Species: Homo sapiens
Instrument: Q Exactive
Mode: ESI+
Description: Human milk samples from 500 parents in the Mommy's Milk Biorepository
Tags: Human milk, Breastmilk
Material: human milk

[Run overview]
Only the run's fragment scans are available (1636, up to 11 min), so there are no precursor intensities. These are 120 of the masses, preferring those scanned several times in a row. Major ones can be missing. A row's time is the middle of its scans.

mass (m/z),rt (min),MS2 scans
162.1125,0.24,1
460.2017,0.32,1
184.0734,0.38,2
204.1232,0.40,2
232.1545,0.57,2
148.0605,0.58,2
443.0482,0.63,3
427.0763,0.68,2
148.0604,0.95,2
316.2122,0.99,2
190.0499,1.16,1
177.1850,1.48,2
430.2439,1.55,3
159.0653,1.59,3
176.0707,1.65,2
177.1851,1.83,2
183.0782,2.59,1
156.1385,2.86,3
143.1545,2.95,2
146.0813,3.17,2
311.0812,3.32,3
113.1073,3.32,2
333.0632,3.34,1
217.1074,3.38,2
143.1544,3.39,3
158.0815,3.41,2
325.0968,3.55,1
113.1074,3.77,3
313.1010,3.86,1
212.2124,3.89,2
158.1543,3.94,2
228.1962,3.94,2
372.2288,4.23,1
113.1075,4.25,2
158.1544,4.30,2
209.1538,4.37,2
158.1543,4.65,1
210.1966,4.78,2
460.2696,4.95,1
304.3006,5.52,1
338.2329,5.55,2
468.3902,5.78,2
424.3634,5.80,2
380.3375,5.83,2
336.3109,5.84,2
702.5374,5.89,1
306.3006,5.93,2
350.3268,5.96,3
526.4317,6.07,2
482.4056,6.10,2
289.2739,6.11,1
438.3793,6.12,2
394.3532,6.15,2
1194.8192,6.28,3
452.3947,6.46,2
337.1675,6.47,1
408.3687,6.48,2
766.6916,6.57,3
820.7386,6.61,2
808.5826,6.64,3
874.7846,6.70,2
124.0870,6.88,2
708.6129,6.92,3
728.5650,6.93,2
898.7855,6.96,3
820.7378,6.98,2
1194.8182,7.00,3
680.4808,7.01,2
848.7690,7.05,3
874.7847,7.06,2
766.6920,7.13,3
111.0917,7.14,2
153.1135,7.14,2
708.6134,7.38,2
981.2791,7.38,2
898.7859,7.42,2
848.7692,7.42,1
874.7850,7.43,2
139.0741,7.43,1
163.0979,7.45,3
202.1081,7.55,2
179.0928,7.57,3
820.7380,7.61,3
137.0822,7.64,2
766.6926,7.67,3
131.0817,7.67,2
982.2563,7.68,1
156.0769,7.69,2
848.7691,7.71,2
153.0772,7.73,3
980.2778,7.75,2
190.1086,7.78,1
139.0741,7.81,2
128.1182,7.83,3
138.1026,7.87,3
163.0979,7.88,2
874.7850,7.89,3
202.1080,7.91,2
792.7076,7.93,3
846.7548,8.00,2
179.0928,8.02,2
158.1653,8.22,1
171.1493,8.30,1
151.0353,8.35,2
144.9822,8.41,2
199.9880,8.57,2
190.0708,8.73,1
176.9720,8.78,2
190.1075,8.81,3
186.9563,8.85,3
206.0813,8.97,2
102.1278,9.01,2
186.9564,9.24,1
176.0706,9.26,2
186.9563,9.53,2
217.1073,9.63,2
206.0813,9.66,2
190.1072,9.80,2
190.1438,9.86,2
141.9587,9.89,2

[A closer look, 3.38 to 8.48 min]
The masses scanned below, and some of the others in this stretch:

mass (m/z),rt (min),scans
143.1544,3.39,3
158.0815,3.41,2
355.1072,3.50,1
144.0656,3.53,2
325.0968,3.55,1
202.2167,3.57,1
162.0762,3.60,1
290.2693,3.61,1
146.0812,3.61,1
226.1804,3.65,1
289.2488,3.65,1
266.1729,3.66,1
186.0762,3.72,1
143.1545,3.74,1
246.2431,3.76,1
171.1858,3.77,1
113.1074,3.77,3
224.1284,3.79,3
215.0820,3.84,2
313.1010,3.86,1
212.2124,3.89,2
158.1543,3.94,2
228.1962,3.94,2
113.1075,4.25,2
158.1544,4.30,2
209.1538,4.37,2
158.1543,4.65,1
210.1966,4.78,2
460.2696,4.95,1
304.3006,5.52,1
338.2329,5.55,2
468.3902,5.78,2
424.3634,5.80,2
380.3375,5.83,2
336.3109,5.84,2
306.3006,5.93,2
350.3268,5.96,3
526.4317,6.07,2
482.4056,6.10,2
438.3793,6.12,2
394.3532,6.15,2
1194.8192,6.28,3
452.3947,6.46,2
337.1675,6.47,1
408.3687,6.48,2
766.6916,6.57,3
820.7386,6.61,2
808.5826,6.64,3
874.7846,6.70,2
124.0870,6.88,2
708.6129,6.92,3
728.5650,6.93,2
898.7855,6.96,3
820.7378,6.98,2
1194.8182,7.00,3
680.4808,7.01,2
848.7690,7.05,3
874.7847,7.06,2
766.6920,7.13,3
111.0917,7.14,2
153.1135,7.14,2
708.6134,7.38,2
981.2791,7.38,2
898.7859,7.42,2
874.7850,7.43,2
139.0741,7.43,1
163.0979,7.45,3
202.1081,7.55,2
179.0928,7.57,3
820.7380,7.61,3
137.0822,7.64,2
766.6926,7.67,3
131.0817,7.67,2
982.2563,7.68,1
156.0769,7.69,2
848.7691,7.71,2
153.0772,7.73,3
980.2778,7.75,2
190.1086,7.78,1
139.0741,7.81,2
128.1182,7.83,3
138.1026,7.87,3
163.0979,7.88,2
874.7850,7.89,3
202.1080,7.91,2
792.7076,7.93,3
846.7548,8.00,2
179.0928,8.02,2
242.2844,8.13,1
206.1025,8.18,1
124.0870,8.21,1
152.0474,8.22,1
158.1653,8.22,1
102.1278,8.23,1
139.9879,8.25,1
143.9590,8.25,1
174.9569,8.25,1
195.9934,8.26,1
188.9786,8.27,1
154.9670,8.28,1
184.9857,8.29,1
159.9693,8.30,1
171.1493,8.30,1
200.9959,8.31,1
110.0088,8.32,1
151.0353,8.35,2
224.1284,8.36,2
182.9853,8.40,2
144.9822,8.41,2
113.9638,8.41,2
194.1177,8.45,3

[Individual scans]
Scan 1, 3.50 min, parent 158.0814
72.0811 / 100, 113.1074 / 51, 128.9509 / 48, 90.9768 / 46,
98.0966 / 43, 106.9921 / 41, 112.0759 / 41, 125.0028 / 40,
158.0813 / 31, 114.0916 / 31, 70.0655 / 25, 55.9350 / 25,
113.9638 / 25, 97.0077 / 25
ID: Precursor loses CO2 to 114.0916, CH2O2 to 112.0759, C3H2O3 to 72.0811. Likely formula C7H11NO3 ([M+H]+, ion C7H12NO3+). Much of the strong signal is not assigned to this ion.

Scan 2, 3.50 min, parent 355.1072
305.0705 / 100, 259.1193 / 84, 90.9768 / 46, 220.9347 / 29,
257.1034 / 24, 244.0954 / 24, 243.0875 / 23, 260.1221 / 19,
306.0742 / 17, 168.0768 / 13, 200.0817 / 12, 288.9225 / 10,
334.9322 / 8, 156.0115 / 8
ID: Likely formula C14H18N4O5S ([M+H]+, ion C14H19N4O5S+). A better scan would help confirm this.

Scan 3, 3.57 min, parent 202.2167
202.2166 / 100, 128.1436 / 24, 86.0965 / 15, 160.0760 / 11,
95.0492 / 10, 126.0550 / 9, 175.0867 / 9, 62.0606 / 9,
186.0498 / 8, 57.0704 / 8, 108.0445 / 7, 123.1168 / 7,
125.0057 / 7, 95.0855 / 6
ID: Likely formula C12H27NO ([M+H]+, ion C12H28NO+).

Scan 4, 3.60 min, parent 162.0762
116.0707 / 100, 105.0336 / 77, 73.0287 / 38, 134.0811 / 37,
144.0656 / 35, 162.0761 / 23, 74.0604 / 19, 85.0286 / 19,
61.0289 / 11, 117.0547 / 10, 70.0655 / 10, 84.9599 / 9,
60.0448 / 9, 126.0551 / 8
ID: Precursor loses H2O to 144.0656, CO to 134.0811, CH3NO to 117.0547, CH2O2 to 116.0707. Likely formula C6H11NO4 ([M+H]+, ion C6H12NO4+).

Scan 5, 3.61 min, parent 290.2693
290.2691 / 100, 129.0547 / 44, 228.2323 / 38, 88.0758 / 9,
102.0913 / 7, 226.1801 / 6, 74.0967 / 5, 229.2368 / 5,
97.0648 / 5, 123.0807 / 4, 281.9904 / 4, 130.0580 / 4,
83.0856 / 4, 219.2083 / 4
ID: Fragments: 228.2323 C14H30NO+, 88.0758 C4H10NO+. Composition C16H36NO3+; not identified further.

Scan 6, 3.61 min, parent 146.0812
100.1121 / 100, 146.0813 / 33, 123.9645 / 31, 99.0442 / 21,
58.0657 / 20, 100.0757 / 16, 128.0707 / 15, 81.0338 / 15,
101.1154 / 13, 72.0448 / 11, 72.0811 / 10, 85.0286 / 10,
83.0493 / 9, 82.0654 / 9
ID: Precursor loses H2O to 128.0707, CH2O2 to 100.0757, C2H2O3 to 72.0811. Assigned product ions: 100.0757 C5H10NO+, 99.0442 C5H7O2+, 58.0657 C3H8N+. Best ion formula, uncertain: C6H12NO3+.

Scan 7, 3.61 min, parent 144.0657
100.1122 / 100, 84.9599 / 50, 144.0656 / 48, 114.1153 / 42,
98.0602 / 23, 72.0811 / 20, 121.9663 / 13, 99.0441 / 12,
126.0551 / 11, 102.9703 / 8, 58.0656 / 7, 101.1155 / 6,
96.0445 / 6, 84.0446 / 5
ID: Precursor loses H2O to 126.0551, CH3NO to 99.0441, CH2O2 to 98.0602. Composition C6H10NO3+; not identified further. This ion alone may not settle the call. Much of the strong signal is not assigned to this ion.

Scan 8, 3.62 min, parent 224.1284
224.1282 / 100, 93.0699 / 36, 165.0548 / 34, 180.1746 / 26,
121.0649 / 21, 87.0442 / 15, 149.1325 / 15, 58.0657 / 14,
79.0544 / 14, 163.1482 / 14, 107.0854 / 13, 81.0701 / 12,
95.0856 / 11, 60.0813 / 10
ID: Precursor loses C3H9N to 165.0548, C5H7NO3 to 95.0856. Best ion formula, uncertain: C12H18NO3+.

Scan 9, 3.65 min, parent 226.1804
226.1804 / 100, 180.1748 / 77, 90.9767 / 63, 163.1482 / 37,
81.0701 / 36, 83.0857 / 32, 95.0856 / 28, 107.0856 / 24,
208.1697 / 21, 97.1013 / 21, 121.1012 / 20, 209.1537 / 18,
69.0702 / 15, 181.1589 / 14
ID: Precursor loses NH3 to 209.1537, H2O to 208.1697, CH3NO to 181.1589, CH2O2 to 180.1748. Best ion formula, uncertain: C13H24NO2+.

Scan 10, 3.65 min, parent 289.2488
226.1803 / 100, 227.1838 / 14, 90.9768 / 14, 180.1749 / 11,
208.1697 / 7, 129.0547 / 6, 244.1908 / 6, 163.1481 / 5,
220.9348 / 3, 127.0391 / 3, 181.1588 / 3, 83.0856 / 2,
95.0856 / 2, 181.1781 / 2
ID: Fragments: 244.1908 C13H26NO3+, 226.1803 C13H24NO2+, 208.1697 C13H22NO+, 180.1749 C12H22N+, 163.1481 C12H19+, 129.0547 C6H9O3+. Best ion formula, uncertain: C15H33N2O3+.

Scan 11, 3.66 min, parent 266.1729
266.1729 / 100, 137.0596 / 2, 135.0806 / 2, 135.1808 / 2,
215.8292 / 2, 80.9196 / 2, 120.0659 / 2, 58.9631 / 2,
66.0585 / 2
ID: Best ion formula, uncertain: C13H25NNaO3+. This ion alone may not settle the call.

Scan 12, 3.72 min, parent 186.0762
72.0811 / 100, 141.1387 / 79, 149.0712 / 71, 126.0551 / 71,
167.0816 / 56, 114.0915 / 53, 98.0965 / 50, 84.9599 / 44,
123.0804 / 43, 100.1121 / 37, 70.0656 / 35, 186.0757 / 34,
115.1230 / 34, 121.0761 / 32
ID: Precursor loses C2H4O2 to 126.0551. Fragment formulas: 126.0551 C6H8NO2+, 114.0915 C6H12NO+, 72.0811 C4H10N+. Best ion formula, uncertain: C8H12NO4+.

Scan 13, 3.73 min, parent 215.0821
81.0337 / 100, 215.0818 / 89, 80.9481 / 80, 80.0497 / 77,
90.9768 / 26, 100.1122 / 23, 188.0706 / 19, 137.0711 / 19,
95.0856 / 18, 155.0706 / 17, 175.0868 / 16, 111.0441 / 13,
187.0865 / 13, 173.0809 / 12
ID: Precursor loses HCN to 188.0706, CO to 187.0865. Composition C12H11N2O2+; not identified further. A better scan would help confirm this.

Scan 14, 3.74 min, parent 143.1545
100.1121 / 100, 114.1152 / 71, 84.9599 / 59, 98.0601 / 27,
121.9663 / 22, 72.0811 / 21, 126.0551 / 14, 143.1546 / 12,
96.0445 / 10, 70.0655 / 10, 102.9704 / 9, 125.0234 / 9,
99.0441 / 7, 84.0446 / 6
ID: Peaks explained: 100.1121 C6H14N+, 72.0811 C4H10N+, 70.0655 C4H8N+. Likely formula C8H18N2 ([M+H]+, ion C8H19N2+).

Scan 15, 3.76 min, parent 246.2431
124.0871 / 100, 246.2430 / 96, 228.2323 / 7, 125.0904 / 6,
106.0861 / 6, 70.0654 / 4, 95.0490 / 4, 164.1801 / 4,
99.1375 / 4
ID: Best ion formula, uncertain: C14H32NO2+.

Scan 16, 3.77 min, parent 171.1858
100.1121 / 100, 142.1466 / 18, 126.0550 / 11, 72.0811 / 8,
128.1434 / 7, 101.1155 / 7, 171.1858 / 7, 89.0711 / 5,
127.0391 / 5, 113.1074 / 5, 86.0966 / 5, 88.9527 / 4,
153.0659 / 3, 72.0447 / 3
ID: Assigned ions: 128.1434 C8H18N+, 113.1074 C6H13N2+, 100.1121 C6H14N+, 72.0811 C4H10N+. Likely formula C10H22N2 ([M+H]+, ion C10H23N2+).

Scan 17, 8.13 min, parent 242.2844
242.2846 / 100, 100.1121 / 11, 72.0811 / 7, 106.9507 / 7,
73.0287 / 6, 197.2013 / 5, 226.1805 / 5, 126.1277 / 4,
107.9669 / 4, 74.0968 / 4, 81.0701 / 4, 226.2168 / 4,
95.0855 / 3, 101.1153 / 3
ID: Fragment formulas: 100.1121 C6H14N+, 74.0968 C4H12N+, 72.0811 C4H10N+. Composition C16H36N+; not identified further.

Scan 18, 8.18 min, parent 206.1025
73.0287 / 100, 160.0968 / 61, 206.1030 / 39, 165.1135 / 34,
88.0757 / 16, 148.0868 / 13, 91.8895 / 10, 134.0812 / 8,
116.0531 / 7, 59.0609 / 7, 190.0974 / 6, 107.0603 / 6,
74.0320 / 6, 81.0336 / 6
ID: Precursor loses CH2O2 to 160.0968. Likely formula C8H15NO5 ([M+H]+, ion C8H16NO5+).

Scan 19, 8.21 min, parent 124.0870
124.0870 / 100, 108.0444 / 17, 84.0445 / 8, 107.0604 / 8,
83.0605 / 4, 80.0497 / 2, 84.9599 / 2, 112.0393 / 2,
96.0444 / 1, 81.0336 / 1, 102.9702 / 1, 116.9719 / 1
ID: Precursor loses NH3 to 107.0604. Likely formula C6H9N3 ([M+H]+, ion C6H10N3+).

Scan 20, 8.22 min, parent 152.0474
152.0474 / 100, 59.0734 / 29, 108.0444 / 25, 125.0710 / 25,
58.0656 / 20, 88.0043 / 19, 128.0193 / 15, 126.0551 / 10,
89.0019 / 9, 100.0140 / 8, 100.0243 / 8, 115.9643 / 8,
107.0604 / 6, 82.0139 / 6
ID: Small ions: 108.0444 C6H6NO+, 58.0656 C3H8N+.

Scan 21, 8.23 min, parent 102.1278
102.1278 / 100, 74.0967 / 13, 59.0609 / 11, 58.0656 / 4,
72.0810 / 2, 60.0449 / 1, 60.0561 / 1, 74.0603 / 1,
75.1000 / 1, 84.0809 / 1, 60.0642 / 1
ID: Precursor loses C2H4 to 74.0967. [M+H]+ of C6H15N; best candidate, uncertain: Triethylamine, CCN(CC)CC. Likely class: Organonitrogen compounds.
Candidates for C6H15N [M+H]+, with the chance of each: Triethylamine, CCN(CC)CC (0.58); N,N-dimethylbutylamine, CCCCN(C)C (0.04); hexylamine, CCCCCCN (0.03); not listed (0.35)

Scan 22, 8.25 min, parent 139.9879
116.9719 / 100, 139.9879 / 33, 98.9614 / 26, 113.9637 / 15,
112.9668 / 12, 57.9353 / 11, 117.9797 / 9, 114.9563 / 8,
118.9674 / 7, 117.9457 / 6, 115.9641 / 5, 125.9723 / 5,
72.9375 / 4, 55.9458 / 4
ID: Likely inorganic or metal-containing ion.

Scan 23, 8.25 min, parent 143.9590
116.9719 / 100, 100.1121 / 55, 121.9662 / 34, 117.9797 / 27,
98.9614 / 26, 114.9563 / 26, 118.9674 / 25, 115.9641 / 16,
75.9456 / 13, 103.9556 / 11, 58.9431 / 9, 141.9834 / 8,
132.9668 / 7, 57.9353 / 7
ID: Likely inorganic or metal-containing ion.

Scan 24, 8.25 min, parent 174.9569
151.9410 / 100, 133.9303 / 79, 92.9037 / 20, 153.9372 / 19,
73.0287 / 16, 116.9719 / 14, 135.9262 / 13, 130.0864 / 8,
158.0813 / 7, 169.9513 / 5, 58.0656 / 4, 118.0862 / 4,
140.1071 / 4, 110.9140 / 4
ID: Likely inorganic or metal-containing ion.

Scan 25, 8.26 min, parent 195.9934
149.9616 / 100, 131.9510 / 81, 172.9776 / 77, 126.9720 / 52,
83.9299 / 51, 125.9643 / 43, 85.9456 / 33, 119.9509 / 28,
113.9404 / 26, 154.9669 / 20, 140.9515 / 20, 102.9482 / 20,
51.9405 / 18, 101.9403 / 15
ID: Likely inorganic or metal-containing ion.

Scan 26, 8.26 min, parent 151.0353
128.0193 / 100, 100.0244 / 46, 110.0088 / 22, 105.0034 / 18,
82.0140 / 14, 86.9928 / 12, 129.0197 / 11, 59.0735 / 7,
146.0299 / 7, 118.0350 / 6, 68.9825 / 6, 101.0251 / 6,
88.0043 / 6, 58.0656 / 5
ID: Likely magnesium adduct ion: MgC5H7N2O2+.

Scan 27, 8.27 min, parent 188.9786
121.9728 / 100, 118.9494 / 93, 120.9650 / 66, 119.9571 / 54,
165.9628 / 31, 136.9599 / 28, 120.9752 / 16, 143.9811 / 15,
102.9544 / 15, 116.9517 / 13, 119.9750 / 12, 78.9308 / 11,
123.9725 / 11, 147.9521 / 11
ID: Likely inorganic or metal-containing ion.

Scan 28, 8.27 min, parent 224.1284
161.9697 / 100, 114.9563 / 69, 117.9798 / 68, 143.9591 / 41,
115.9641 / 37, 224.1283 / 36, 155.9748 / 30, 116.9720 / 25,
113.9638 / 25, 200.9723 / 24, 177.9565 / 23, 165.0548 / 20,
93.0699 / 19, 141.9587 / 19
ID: Precursor loses C3H9N to 165.0548. Best ion formula, uncertain: C12H18NO3+. A better scan would help confirm this. Much of the strong signal is not assigned to this ion.

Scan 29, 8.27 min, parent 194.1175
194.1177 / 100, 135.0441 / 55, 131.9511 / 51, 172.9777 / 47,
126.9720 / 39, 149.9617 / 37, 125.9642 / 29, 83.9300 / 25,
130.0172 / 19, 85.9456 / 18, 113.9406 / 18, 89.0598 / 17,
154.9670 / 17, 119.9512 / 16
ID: Precursor loses C3H9N to 135.0441. Composition C11H16NO2+; not identified further. A better scan would help confirm this. Much of the strong signal is not assigned to this ion.

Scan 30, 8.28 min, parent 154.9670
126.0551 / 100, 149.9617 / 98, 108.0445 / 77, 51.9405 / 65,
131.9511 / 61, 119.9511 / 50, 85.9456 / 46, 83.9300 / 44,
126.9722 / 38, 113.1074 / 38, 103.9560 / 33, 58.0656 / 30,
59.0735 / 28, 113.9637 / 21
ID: Likely inorganic or metal-containing ion.

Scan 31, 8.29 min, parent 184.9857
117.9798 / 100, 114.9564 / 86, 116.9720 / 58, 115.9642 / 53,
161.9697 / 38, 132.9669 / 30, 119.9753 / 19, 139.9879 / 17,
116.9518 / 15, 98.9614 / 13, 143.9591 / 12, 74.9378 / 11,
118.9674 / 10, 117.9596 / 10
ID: Likely inorganic or metal-containing ion.

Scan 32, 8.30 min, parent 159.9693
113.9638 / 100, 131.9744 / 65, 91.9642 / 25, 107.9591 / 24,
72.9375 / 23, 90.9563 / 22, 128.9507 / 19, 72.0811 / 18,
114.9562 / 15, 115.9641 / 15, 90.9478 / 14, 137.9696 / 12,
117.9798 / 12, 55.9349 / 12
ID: Likely inorganic or metal-containing ion.

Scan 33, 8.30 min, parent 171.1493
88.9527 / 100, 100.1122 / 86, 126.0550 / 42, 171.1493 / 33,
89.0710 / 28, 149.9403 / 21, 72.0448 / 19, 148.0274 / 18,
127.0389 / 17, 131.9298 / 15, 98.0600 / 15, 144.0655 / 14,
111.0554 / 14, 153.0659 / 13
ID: Best ion formula, uncertain: C9H19N2O+. Much of the strong signal is not assigned to this ion.

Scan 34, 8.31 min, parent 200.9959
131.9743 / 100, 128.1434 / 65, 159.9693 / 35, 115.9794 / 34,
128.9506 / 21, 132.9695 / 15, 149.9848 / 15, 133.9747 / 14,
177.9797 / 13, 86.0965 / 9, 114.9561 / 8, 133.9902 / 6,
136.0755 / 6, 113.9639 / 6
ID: Likely inorganic or metal-containing ion.

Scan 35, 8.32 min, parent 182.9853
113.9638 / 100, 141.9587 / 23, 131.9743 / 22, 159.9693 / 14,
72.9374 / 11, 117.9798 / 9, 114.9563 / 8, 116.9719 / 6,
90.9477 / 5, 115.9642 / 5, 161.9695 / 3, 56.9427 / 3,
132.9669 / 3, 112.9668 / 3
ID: Likely inorganic or metal-containing ion.

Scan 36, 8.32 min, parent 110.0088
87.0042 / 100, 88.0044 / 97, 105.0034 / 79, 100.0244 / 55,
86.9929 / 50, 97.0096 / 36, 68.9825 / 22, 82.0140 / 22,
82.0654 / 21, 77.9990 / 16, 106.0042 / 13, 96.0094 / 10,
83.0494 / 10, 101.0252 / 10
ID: Likely magnesium adduct ion: MgC3H4NO2+. A better scan would help confirm this.

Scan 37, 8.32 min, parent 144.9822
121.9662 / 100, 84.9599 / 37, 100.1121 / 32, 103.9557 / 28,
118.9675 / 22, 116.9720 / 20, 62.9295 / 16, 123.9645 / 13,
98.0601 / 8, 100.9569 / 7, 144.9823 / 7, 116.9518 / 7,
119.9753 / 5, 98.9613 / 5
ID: Likely inorganic or metal-containing ion. A better scan would help confirm this.

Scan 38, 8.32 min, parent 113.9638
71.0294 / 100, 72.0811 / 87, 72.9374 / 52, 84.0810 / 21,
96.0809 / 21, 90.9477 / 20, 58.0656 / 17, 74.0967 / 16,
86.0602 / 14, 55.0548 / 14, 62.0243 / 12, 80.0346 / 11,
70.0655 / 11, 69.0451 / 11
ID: Likely iron adduct ion: FeC2H4NO+. A better scan would help confirm this.

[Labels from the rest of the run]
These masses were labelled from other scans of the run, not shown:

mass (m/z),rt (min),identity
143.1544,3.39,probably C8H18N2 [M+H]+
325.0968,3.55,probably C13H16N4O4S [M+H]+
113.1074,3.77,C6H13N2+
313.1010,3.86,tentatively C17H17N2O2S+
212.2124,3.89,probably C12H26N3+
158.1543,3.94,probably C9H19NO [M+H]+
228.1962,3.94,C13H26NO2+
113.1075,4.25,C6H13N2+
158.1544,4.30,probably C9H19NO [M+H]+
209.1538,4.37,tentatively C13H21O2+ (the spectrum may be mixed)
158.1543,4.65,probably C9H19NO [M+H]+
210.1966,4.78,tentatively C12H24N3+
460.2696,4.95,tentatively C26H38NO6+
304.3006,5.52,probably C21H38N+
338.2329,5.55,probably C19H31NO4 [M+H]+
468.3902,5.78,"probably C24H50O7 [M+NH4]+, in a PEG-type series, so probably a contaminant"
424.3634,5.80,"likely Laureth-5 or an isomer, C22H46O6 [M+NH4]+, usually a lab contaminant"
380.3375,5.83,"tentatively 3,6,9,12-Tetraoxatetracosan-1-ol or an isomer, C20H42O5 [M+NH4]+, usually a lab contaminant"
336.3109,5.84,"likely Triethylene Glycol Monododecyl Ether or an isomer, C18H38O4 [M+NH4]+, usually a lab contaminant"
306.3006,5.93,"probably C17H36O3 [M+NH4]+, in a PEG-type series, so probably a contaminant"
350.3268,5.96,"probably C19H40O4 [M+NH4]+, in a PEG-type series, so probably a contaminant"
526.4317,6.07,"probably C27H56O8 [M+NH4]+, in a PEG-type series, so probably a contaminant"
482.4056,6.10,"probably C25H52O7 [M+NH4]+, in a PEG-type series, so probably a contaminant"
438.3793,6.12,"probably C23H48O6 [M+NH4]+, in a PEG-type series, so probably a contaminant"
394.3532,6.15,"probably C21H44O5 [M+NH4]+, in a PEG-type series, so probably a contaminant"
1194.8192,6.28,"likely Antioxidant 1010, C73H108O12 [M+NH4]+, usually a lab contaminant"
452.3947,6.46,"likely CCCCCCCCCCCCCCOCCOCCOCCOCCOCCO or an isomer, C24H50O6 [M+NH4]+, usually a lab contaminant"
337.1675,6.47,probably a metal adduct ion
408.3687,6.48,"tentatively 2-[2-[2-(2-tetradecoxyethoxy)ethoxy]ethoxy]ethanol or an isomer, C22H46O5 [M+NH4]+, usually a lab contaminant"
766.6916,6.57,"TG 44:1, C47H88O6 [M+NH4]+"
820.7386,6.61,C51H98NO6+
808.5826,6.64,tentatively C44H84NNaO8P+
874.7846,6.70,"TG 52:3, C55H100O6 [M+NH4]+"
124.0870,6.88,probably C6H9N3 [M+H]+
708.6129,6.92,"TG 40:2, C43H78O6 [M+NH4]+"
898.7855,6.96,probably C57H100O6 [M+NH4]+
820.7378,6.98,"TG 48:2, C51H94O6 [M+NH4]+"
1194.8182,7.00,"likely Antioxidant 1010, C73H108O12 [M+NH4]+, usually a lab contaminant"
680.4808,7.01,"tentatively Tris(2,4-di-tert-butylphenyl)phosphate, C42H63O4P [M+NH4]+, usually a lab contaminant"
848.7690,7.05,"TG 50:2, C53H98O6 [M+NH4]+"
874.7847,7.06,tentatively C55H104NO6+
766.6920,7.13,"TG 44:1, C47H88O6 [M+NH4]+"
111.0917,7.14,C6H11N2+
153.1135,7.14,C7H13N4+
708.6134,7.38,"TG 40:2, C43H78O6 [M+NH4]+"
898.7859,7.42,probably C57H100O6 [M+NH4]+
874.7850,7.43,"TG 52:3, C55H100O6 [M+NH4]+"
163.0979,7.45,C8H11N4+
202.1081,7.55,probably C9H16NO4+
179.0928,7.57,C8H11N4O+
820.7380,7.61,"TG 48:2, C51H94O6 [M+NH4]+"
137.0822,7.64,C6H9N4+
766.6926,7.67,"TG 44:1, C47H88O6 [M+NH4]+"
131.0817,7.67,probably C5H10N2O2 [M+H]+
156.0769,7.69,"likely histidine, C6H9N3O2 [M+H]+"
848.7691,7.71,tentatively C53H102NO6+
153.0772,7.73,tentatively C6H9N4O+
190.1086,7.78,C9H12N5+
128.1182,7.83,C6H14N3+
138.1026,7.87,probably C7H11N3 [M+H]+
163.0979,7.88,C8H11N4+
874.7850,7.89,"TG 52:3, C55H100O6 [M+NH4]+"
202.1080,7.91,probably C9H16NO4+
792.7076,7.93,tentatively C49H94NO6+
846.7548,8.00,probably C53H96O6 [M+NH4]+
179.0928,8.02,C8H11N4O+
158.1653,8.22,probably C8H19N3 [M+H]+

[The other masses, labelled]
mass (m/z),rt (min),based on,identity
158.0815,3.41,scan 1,probably C7H11NO3 [M+H]+ (the spectrum may be mixed)
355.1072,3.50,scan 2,probably C14H18N4O5S [M+H]+
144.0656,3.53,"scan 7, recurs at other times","probably C6H10NO3+ (the spectrum may be mixed) (perhaps background, or a peak's tail)"
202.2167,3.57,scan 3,probably C12H27NO [M+H]+
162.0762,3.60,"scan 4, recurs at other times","probably C6H11NO4 [M+H]+ (perhaps background, or a peak's tail)"
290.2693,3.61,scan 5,C16H36NO3+
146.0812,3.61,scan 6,tentatively C6H12NO3+
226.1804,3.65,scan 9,tentatively C13H24NO2+
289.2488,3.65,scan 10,tentatively C15H33N2O3+
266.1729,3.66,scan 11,tentatively C13H25NNaO3+
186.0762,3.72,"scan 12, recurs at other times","tentatively C8H12NO4+ (perhaps background, or a peak's tail)"
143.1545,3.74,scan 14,probably C8H18N2 [M+H]+
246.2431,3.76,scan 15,tentatively C14H32NO2+
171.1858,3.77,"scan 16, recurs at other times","probably C10H22N2 [M+H]+ (perhaps background, or a peak's tail)"
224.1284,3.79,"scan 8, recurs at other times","tentatively C12H18NO3+ (perhaps background, or a peak's tail)"
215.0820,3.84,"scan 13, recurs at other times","probably C12H11N2O2+ (perhaps background, or a peak's tail)"
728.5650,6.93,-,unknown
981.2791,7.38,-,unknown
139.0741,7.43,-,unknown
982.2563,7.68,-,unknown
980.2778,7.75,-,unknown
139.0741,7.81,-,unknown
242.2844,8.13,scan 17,probably C16H36N+
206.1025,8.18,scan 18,probably C8H15NO5 [M+H]+
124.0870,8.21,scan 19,probably C6H9N3 [M+H]+
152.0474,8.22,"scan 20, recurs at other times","unknown (perhaps background, or a peak's tail)"
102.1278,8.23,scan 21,"tentatively Triethylamine, C6H15N [M+H]+, usually a lab contaminant"
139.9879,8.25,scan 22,probably an inorganic or metal-containing ion
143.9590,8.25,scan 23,probably an inorganic or metal-containing ion
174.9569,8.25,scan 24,probably an inorganic or metal-containing ion
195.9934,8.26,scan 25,probably an inorganic or metal-containing ion
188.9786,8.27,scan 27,probably an inorganic or metal-containing ion
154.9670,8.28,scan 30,probably an inorganic or metal-containing ion
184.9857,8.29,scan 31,probably an inorganic or metal-containing ion
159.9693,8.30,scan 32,probably an inorganic or metal-containing ion
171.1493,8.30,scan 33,tentatively C9H19N2O+ (the spectrum may be mixed)
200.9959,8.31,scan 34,probably an inorganic or metal-containing ion
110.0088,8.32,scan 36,probably a magnesium adduct ion
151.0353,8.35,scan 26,probably a magnesium adduct ion
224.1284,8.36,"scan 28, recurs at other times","tentatively C12H18NO3+ (the spectrum may be mixed) (perhaps background, or a peak's tail)"
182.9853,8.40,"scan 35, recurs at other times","probably an inorganic or metal-containing ion (perhaps background, or a peak's tail)"
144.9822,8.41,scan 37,probably an inorganic or metal-containing ion
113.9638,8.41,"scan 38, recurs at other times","probably an iron adduct ion (perhaps background, or a peak's tail)"
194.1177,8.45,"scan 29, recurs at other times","probably C11H16NO2+ (the spectrum may be mixed) (perhaps background, or a peak's tail)"